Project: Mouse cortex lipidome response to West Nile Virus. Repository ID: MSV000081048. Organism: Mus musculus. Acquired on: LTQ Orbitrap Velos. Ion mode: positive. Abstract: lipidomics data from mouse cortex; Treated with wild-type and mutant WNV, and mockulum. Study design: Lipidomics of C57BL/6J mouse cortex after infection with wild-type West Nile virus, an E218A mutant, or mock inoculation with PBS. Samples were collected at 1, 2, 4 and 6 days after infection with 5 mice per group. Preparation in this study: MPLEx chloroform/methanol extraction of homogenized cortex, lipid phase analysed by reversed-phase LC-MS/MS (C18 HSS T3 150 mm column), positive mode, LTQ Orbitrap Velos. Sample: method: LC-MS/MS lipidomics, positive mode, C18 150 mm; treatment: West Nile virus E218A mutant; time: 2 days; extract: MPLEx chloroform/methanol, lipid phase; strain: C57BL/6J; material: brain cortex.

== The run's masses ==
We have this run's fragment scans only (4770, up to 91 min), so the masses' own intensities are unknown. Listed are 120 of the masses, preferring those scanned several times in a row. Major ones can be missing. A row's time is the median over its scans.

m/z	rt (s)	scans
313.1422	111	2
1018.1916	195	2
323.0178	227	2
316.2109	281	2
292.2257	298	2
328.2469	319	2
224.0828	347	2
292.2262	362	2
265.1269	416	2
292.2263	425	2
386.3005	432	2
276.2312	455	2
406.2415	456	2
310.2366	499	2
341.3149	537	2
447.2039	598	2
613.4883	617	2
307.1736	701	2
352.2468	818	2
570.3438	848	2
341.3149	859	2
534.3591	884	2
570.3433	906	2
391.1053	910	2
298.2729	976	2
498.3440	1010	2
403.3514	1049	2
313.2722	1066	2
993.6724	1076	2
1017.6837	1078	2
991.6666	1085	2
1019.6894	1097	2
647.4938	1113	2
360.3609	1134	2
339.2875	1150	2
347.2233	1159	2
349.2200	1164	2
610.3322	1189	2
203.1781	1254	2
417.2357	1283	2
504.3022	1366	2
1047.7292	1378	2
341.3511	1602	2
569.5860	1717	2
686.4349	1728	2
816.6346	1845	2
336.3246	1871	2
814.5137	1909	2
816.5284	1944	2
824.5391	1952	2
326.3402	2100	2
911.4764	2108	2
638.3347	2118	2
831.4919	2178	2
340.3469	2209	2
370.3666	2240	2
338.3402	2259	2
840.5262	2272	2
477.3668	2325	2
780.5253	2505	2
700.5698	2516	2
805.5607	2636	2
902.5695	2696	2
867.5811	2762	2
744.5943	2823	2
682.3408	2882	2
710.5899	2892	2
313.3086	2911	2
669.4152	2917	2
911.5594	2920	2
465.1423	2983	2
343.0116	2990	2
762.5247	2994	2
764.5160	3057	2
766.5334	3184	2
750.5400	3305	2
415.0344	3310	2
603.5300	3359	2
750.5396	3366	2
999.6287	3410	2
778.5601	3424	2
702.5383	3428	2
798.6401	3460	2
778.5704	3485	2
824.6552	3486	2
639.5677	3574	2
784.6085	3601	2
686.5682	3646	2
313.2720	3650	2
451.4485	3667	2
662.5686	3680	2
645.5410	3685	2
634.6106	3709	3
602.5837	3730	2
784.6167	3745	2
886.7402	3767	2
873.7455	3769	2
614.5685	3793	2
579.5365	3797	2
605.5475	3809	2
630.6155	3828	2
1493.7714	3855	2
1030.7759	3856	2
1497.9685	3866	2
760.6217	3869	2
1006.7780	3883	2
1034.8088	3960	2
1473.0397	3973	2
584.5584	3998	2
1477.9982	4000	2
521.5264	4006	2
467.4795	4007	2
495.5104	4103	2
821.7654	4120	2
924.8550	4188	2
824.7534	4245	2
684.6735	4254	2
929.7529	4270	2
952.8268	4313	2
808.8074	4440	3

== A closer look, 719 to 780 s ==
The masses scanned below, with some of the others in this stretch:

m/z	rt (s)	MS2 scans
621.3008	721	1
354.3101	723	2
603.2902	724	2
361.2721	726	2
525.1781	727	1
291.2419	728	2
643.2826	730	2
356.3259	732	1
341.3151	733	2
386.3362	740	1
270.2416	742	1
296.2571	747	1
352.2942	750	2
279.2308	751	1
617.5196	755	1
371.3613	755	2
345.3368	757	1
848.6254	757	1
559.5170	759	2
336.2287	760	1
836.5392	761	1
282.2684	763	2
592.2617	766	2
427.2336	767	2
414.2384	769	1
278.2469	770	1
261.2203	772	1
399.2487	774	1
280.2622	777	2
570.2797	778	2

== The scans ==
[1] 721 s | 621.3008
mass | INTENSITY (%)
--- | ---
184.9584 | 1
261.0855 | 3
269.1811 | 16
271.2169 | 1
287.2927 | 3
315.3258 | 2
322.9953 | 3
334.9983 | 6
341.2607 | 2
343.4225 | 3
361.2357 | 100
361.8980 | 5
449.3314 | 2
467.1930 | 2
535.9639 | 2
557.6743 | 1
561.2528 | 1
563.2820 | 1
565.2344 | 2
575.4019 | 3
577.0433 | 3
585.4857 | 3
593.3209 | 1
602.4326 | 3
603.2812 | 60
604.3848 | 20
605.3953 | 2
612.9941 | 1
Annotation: A weak lead: LPI 20:4, C29H49O12P, [M+H]+. A better scan would help confirm this.
Annotated peaks: 361.2357: C22H33O4+

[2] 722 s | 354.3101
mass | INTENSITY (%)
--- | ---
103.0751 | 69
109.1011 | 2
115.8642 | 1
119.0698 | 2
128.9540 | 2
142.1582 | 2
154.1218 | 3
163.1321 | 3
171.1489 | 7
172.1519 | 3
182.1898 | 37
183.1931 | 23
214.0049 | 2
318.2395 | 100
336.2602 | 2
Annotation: Likely siloxane background ion. A better scan would help confirm this.

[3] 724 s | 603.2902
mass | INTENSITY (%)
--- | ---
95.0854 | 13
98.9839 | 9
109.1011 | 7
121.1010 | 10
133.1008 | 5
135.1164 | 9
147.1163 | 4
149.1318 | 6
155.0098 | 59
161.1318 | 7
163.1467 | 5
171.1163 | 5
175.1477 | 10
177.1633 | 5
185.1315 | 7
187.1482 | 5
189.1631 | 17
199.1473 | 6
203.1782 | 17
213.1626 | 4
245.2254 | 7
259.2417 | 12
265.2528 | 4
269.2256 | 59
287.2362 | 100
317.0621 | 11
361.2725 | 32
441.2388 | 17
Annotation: Tentative composition C29H48O11P+.
Annotated peaks: 441.2388: C23H38O6P+; 361.2725: C23H37O3+; 317.0621: C9H18O10P+; 287.2362: C20H31O+; 269.2256: C20H29+; 265.2528: C18H33O+; 259.2417: C19H31+; 245.2254: C18H29+; 203.1782: C15H23+; 199.1473: C15H19+; 189.1631: C14H21+; 187.1482: C14H19+; 185.1315: C14H17+; 177.1633: C13H21+; 175.1477: C13H19+; 171.1163: C13H15+; 161.1318: C12H17+; 155.0098: C3H8O5P+; 149.1318: C11H17+; 147.1163: C11H15+; 135.1164: C10H15+; 133.1008: C10H13+; 121.1010: C9H13+; 109.1011: C8H13+; 98.9839: H4O4P+; 95.0854: C7H11+

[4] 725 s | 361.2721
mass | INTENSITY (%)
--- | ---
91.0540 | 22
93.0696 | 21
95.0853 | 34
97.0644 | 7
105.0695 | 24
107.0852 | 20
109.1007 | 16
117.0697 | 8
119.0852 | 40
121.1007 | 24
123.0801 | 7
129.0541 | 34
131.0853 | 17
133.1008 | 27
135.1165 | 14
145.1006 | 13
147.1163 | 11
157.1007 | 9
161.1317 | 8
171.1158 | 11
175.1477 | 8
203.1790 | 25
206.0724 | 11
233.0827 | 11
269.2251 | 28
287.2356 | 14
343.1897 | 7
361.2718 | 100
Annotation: Ion formula C23H37O3+; adduct and structure open.
Annotated peaks: 361.2718: precursor; 287.2356: C20H31O+ loss of C3H6O2; 269.2251: C20H29+ loss of C3H8O3; 203.1790: C15H23+; 175.1477: C13H19+; 171.1158: C13H15+; 161.1317: C12H17+; 157.1007: C12H13+; 147.1163: C11H15+; 145.1006: C11H13+; 135.1165: C10H15+; 133.1008: C10H13+; 131.0853: C10H11+; 129.0541: C6H9O3+; 123.0801: C8H11O+; 121.1007: C9H13+; 119.0852: C9H11+; 117.0697: C9H9+; 109.1007: C8H13+; 107.0852: C8H11+; 105.0695: C8H9+; 97.0644: C6H9O+; 95.0853: C7H11+; 93.0696: C7H9+; 91.0540: C7H7+

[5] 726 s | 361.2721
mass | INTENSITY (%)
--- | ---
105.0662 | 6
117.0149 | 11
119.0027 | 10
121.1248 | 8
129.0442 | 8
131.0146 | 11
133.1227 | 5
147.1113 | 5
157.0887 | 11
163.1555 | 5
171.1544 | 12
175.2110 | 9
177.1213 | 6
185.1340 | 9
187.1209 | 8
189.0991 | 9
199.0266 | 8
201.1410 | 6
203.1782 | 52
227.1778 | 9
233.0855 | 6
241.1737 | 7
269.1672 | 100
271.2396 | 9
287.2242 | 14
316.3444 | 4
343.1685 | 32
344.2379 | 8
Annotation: Tentative composition C23H37O3+. Much of the strong signal is not assigned to this ion.

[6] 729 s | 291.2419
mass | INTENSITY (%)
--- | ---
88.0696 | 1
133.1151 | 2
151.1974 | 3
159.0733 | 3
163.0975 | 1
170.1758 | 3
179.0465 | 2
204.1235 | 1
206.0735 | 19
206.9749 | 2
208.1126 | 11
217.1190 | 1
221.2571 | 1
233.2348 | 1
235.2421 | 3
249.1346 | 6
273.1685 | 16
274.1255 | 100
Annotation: Ion formula C18H31N2O+; adduct and structure open. A better scan would help confirm this. Much of the strong signal is not assigned to this ion.

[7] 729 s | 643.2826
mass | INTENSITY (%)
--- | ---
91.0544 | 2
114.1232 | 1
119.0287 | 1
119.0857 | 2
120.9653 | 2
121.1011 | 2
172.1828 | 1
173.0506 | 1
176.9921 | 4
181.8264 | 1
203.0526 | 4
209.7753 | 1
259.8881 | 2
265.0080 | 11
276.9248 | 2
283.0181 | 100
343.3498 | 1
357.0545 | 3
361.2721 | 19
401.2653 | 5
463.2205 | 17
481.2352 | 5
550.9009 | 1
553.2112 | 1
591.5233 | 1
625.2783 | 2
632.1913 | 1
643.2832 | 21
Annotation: Likely the lipid LPI 20:4 (C29H49O12P, [M+Na]+).
Annotated peaks: 643.2832: precursor; 481.2352: C25H38O7P+; 463.2205: C23H37NaO6P+; 283.0181: C6H13NaO9P+; 265.0080: C6H11NaO8P+; 176.9921: C3H7NaO5P+

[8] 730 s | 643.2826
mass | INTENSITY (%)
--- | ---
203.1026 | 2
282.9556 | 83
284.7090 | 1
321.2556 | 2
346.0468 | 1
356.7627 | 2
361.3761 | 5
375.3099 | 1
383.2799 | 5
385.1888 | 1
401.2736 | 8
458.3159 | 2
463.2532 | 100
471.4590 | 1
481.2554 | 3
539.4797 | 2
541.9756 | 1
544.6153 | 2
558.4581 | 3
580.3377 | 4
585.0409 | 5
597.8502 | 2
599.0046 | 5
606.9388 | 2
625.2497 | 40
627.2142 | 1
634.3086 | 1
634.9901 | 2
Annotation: Ion formula C29H49NaO12P+; adduct and structure open. A better scan would help confirm this.

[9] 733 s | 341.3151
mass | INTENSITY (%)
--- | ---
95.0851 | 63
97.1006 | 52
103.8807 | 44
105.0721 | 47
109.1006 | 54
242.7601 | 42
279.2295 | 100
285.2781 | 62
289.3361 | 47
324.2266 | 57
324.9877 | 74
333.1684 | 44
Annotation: Tentative composition C20H41N2O2+. A better scan would help confirm this.

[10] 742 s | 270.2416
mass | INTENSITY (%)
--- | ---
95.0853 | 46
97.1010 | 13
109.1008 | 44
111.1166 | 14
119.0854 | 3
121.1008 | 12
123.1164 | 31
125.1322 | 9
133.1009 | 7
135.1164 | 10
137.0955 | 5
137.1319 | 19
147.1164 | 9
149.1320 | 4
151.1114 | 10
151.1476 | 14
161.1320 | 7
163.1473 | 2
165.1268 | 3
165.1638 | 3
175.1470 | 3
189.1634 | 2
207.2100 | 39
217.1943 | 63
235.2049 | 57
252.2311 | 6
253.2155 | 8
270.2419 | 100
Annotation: Ion formula C16H32NO2+; adduct and structure open.
Annotated peaks: 270.2419: precursor; 253.2155: C16H29O2+ loss of NH3; 252.2311: C16H30NO+ loss of H2O; 235.2049: C16H27O+ loss of H2O + NH3; 217.1943: C16H25+ loss of 2 H2O + NH3; 207.2100: C15H27+ loss of CH5NO2; 175.1470: C13H19+; 165.1638: C12H21+; 151.1476: C11H19+; 147.1164: C11H15+; 137.1319: C10H17+; 137.0955: C9H13O+; 135.1164: C10H15+; 133.1009: C10H13+; 125.1322: C9H17+; 123.1164: C9H15+; 121.1008: C9H13+; 119.0854: C9H11+; 111.1166: C8H15+; 109.1008: C8H13+; 97.1010: C7H13+; 95.0853: C7H11+

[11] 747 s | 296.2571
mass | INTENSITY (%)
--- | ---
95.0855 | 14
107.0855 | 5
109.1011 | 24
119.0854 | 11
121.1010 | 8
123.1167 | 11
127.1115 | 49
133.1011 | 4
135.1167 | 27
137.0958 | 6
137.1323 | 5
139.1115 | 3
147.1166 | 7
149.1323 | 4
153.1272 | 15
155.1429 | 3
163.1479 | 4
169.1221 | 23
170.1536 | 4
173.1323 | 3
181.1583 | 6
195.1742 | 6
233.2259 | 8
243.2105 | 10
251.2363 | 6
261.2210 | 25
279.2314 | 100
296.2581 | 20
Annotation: Ion formula C18H34NO2+; adduct and structure open.
Annotated peaks: 296.2581: precursor; 279.2314: C18H31O2+ loss of NH3; 261.2210: C18H29O+ loss of H2O + NH3; 251.2363: C17H31O+ loss of CH3NO; 243.2105: C18H27+ loss of 2 H2O + NH3; 233.2259: C17H29+ loss of CH5NO2; 195.1742: C13H23O+; 181.1583: C12H21O+; 170.1536: C10H20NO+; 169.1221: C10H17O2+; 153.1272: C10H17O+; 147.1166: C11H15+; 137.1323: C10H17+; 137.0958: C9H13O+; 135.1167: C10H15+; 133.1011: C10H13+; 127.1115: C8H15O+; 123.1167: C9H15+; 121.1010: C9H13+; 119.0854: C9H11+; 109.1011: C8H13+; 107.0855: C8H11+; 95.0855: C7H11+

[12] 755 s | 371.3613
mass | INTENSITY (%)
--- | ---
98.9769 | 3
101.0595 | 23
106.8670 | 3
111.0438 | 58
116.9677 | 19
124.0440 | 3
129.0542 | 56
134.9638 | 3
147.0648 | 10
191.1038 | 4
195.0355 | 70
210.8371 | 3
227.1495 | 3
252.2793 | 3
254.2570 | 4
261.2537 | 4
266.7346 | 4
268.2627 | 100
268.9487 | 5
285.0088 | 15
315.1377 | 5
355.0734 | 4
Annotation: Tentative composition C22H47N2O2+.
Possible structures for C22H47N2O2 [M]+ (probability): CCCCCCCCCCCCCC(=O)NCCC[N+](C)(C)CCCO (in silico) 13%; CCCCCCCCCCCCCC(=O)NCCC[N+](C)(C)CC(C)O (in silico) 3%; something else 84%
Annotated peaks: 268.2627: C17H34NO+; 261.2537: C14H33N2O2+; 111.0438: C6H7O2+; 101.0595: C5H9O2+

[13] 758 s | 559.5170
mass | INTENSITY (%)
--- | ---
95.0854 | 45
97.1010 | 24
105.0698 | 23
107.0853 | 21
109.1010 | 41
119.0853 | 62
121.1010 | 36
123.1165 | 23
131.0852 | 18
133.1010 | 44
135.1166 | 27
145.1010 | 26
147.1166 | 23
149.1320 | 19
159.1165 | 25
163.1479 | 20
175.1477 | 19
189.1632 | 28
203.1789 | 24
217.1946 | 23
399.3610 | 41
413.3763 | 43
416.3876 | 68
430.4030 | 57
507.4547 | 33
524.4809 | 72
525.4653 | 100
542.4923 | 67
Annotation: Tentative composition C36H67N2O2+. This ion alone may not settle the call.
Annotated peaks: 542.4923: C36H64NO2+ loss of NH3; 524.4809: C36H62NO+ loss of H2O + NH3; 430.4030: C29H52NO+; 416.3876: C28H50NO+; 413.3763: C29H49O+; 399.3610: C28H47O+; 217.1946: C16H25+; 203.1789: C15H23+; 189.1632: C14H21+; 175.1477: C13H19+; 163.1479: C12H19+; 159.1165: C12H15+; 149.1320: C11H17+; 147.1166: C11H15+; 145.1010: C11H13+; 135.1166: C10H15+; 133.1010: C10H13+; 131.0852: C10H11+; 123.1165: C9H15+; 121.1010: C9H13+; 119.0853: C9H11+; 109.1010: C8H13+; 107.0853: C8H11+; 105.0698: C8H9+; 97.1010: C7H13+; 95.0854: C7H11+

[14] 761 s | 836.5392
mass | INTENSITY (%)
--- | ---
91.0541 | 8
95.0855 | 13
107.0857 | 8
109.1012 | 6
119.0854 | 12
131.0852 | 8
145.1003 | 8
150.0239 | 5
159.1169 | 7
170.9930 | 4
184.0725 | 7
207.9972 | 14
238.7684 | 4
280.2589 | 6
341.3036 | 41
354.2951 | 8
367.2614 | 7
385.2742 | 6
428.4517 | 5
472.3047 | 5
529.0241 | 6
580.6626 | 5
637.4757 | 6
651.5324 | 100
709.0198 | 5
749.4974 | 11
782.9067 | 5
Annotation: PS 40:6, C46H78NO10P, [M+H]+; phosphatidylserine by its class-specific fragments. Only the total of carbons and double bonds is known.
Annotated peaks: 385.2742: C25H37O3+; 341.3036: C21H41O3+; 159.1169: C12H15+; 145.1003: C11H13+; 131.0852: C10H11+; 119.0854: C9H11+; 109.1012: C8H13+; 107.0857: C8H11+; 95.0855: C7H11+; 91.0541: C7H7+

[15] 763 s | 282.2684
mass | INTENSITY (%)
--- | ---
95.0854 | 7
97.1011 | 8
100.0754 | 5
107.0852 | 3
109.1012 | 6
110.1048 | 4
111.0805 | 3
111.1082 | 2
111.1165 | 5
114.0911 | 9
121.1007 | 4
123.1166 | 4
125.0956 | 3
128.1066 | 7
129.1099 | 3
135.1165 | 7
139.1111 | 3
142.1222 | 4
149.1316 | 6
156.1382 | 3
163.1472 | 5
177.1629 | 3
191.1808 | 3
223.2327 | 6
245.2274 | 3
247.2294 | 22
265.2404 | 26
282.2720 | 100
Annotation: Unknown.

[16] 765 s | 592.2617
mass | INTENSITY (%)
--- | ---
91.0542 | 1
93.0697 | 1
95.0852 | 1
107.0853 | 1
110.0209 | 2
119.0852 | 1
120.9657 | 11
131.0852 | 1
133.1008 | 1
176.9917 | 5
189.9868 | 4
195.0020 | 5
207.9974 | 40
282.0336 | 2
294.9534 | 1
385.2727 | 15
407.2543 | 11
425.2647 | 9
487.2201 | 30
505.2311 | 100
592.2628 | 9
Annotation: Likely the lipid LPS 22:6 (C28H44NO9P, [M+Na]+).
Annotated peaks: 592.2628: precursor; 505.2311: C25H39NaO7P+ loss of C3H5NO2; 487.2201: C25H37NaO6P+; 385.2727: C25H37O3+; 207.9974: C3H8NNaO6P+; 195.0020: C3H9NaO6P+; 176.9917: C3H7NaO5P+

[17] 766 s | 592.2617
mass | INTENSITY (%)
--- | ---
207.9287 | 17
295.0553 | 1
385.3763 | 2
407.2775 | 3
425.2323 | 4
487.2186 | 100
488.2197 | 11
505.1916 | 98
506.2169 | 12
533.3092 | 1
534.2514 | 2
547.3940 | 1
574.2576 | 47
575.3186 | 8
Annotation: Ion formula C28H44NNaO9P+; adduct and structure open. A better scan would help confirm this.

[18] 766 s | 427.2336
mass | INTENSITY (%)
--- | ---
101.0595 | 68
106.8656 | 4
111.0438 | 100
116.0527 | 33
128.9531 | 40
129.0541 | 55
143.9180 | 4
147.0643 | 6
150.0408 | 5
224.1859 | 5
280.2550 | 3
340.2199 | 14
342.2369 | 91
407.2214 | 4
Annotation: Low-mass fragments fit 111.0438 C6H7O2+, 101.0595 C5H9O2+.

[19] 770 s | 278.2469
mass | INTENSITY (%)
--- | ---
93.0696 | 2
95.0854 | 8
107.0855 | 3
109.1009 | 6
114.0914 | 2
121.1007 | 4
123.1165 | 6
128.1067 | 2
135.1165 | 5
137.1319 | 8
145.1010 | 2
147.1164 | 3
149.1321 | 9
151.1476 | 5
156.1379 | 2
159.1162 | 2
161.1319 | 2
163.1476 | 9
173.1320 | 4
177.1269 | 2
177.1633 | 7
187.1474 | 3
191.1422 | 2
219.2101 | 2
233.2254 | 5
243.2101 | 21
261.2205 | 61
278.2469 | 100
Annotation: Ion formula C18H32NO+; adduct and structure open.
Annotated peaks: 278.2469: precursor; 261.2205: C18H29O+ loss of NH3; 243.2101: C18H27+ loss of H2O + NH3; 233.2254: C17H29+ loss of CH3NO; 177.1633: C13H21+; 163.1476: C12H19+; 151.1476: C11H19+; 149.1321: C11H17+; 147.1164: C11H15+; 137.1319: C10H17+; 135.1165: C10H15+; 123.1165: C9H15+; 121.1007: C9H13+; 109.1009: C8H13+; 107.0855: C8H11+; 95.0854: C7H11+

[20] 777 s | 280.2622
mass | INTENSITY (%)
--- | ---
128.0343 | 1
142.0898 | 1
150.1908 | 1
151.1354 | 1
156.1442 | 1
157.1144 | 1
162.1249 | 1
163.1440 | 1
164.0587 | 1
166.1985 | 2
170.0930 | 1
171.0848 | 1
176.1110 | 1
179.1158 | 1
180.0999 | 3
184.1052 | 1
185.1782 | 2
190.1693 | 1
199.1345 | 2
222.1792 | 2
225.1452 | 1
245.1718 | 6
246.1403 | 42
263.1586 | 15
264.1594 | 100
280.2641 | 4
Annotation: Ion formula C18H34NO+; adduct and structure open. A better scan would help confirm this. Much of the strong signal is not assigned to this ion.

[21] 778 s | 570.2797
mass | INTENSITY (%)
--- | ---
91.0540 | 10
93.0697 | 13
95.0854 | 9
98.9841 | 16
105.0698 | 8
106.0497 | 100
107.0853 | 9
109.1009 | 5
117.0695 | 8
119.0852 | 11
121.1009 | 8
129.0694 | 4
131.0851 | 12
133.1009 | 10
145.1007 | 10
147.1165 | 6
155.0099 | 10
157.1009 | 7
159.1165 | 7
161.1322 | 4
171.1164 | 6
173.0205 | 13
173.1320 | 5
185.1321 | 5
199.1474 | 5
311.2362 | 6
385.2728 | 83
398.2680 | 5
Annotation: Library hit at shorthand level: LPS 22:6 | C28H44NO9P | [M+H]+.
Annotated peaks: 398.2680: C25H36NO3+; 385.2728: C25H37O3+; 311.2362: C22H31O+; 199.1474: C15H19+; 185.1321: C14H17+; 173.1320: C13H17+; 173.0205: C3H10O6P+; 171.1164: C13H15+; 161.1322: C12H17+; 159.1165: C12H15+; 157.1009: C12H13+; 155.0099: C3H8O5P+; 147.1165: C11H15+; 145.1007: C11H13+; 133.1009: C10H13+; 131.0851: C10H11+; 129.0694: C10H9+; 121.1009: C9H13+; 119.0852: C9H11+; 117.0695: C9H9+; 109.1009: C8H13+; 107.0853: C8H11+; 106.0497: C3H8NO3+; 105.0698: C8H9+; 98.9841: H4O4P+; 95.0854: C7H11+; 93.0697: C7H9+; 91.0540: C7H7+

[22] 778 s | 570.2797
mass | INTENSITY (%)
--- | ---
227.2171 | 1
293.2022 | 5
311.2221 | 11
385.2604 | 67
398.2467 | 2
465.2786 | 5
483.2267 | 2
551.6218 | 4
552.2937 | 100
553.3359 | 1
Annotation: Ion formula C28H45NO9P+; adduct and structure open. A better scan would help confirm this. Much of the strong signal is not assigned to this ion.

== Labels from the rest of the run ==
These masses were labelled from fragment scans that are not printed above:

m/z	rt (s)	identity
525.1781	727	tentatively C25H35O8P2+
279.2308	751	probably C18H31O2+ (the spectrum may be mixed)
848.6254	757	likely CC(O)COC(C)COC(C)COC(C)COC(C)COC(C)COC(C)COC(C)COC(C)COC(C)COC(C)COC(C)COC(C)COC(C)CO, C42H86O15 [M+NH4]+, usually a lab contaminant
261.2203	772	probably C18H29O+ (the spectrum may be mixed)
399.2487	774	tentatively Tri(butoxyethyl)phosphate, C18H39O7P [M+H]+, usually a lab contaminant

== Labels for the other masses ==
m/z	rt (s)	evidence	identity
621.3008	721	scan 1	tentatively LPI 20:4, C29H49O12P [M+H]+
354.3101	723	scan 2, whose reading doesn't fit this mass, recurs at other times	no label (perhaps background, or a peak's tail)
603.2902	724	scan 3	tentatively C29H48O11P+
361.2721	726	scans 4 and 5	C23H37O3+
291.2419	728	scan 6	probably C18H31N2O+ (the spectrum may be mixed)
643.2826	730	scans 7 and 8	likely LPI 20:4, C29H49O12P [M+Na]+
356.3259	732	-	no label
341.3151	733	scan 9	tentatively C20H41N2O2+
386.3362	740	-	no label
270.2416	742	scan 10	C16H32NO2+
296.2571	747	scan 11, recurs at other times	C18H34NO2+ (perhaps background, or a peak's tail)
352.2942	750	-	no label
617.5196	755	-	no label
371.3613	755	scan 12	tentatively C22H47N2O2+
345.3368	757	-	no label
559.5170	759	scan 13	tentatively C36H67N2O2+
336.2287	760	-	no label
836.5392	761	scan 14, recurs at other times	PS 40:6, C46H78NO10P [M+H]+ (perhaps background, or a peak's tail)
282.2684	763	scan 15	no label
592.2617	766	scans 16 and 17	likely LPS 22:6, C28H44NO9P [M+Na]+
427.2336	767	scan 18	no label
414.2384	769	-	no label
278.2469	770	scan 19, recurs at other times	C18H32NO+ (perhaps background, or a peak's tail)
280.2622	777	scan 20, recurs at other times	probably C18H34NO+ (the spectrum may be mixed) (perhaps background, or a peak's tail)
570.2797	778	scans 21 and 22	putatively LPS 22:6, C28H44NO9P [M+H]+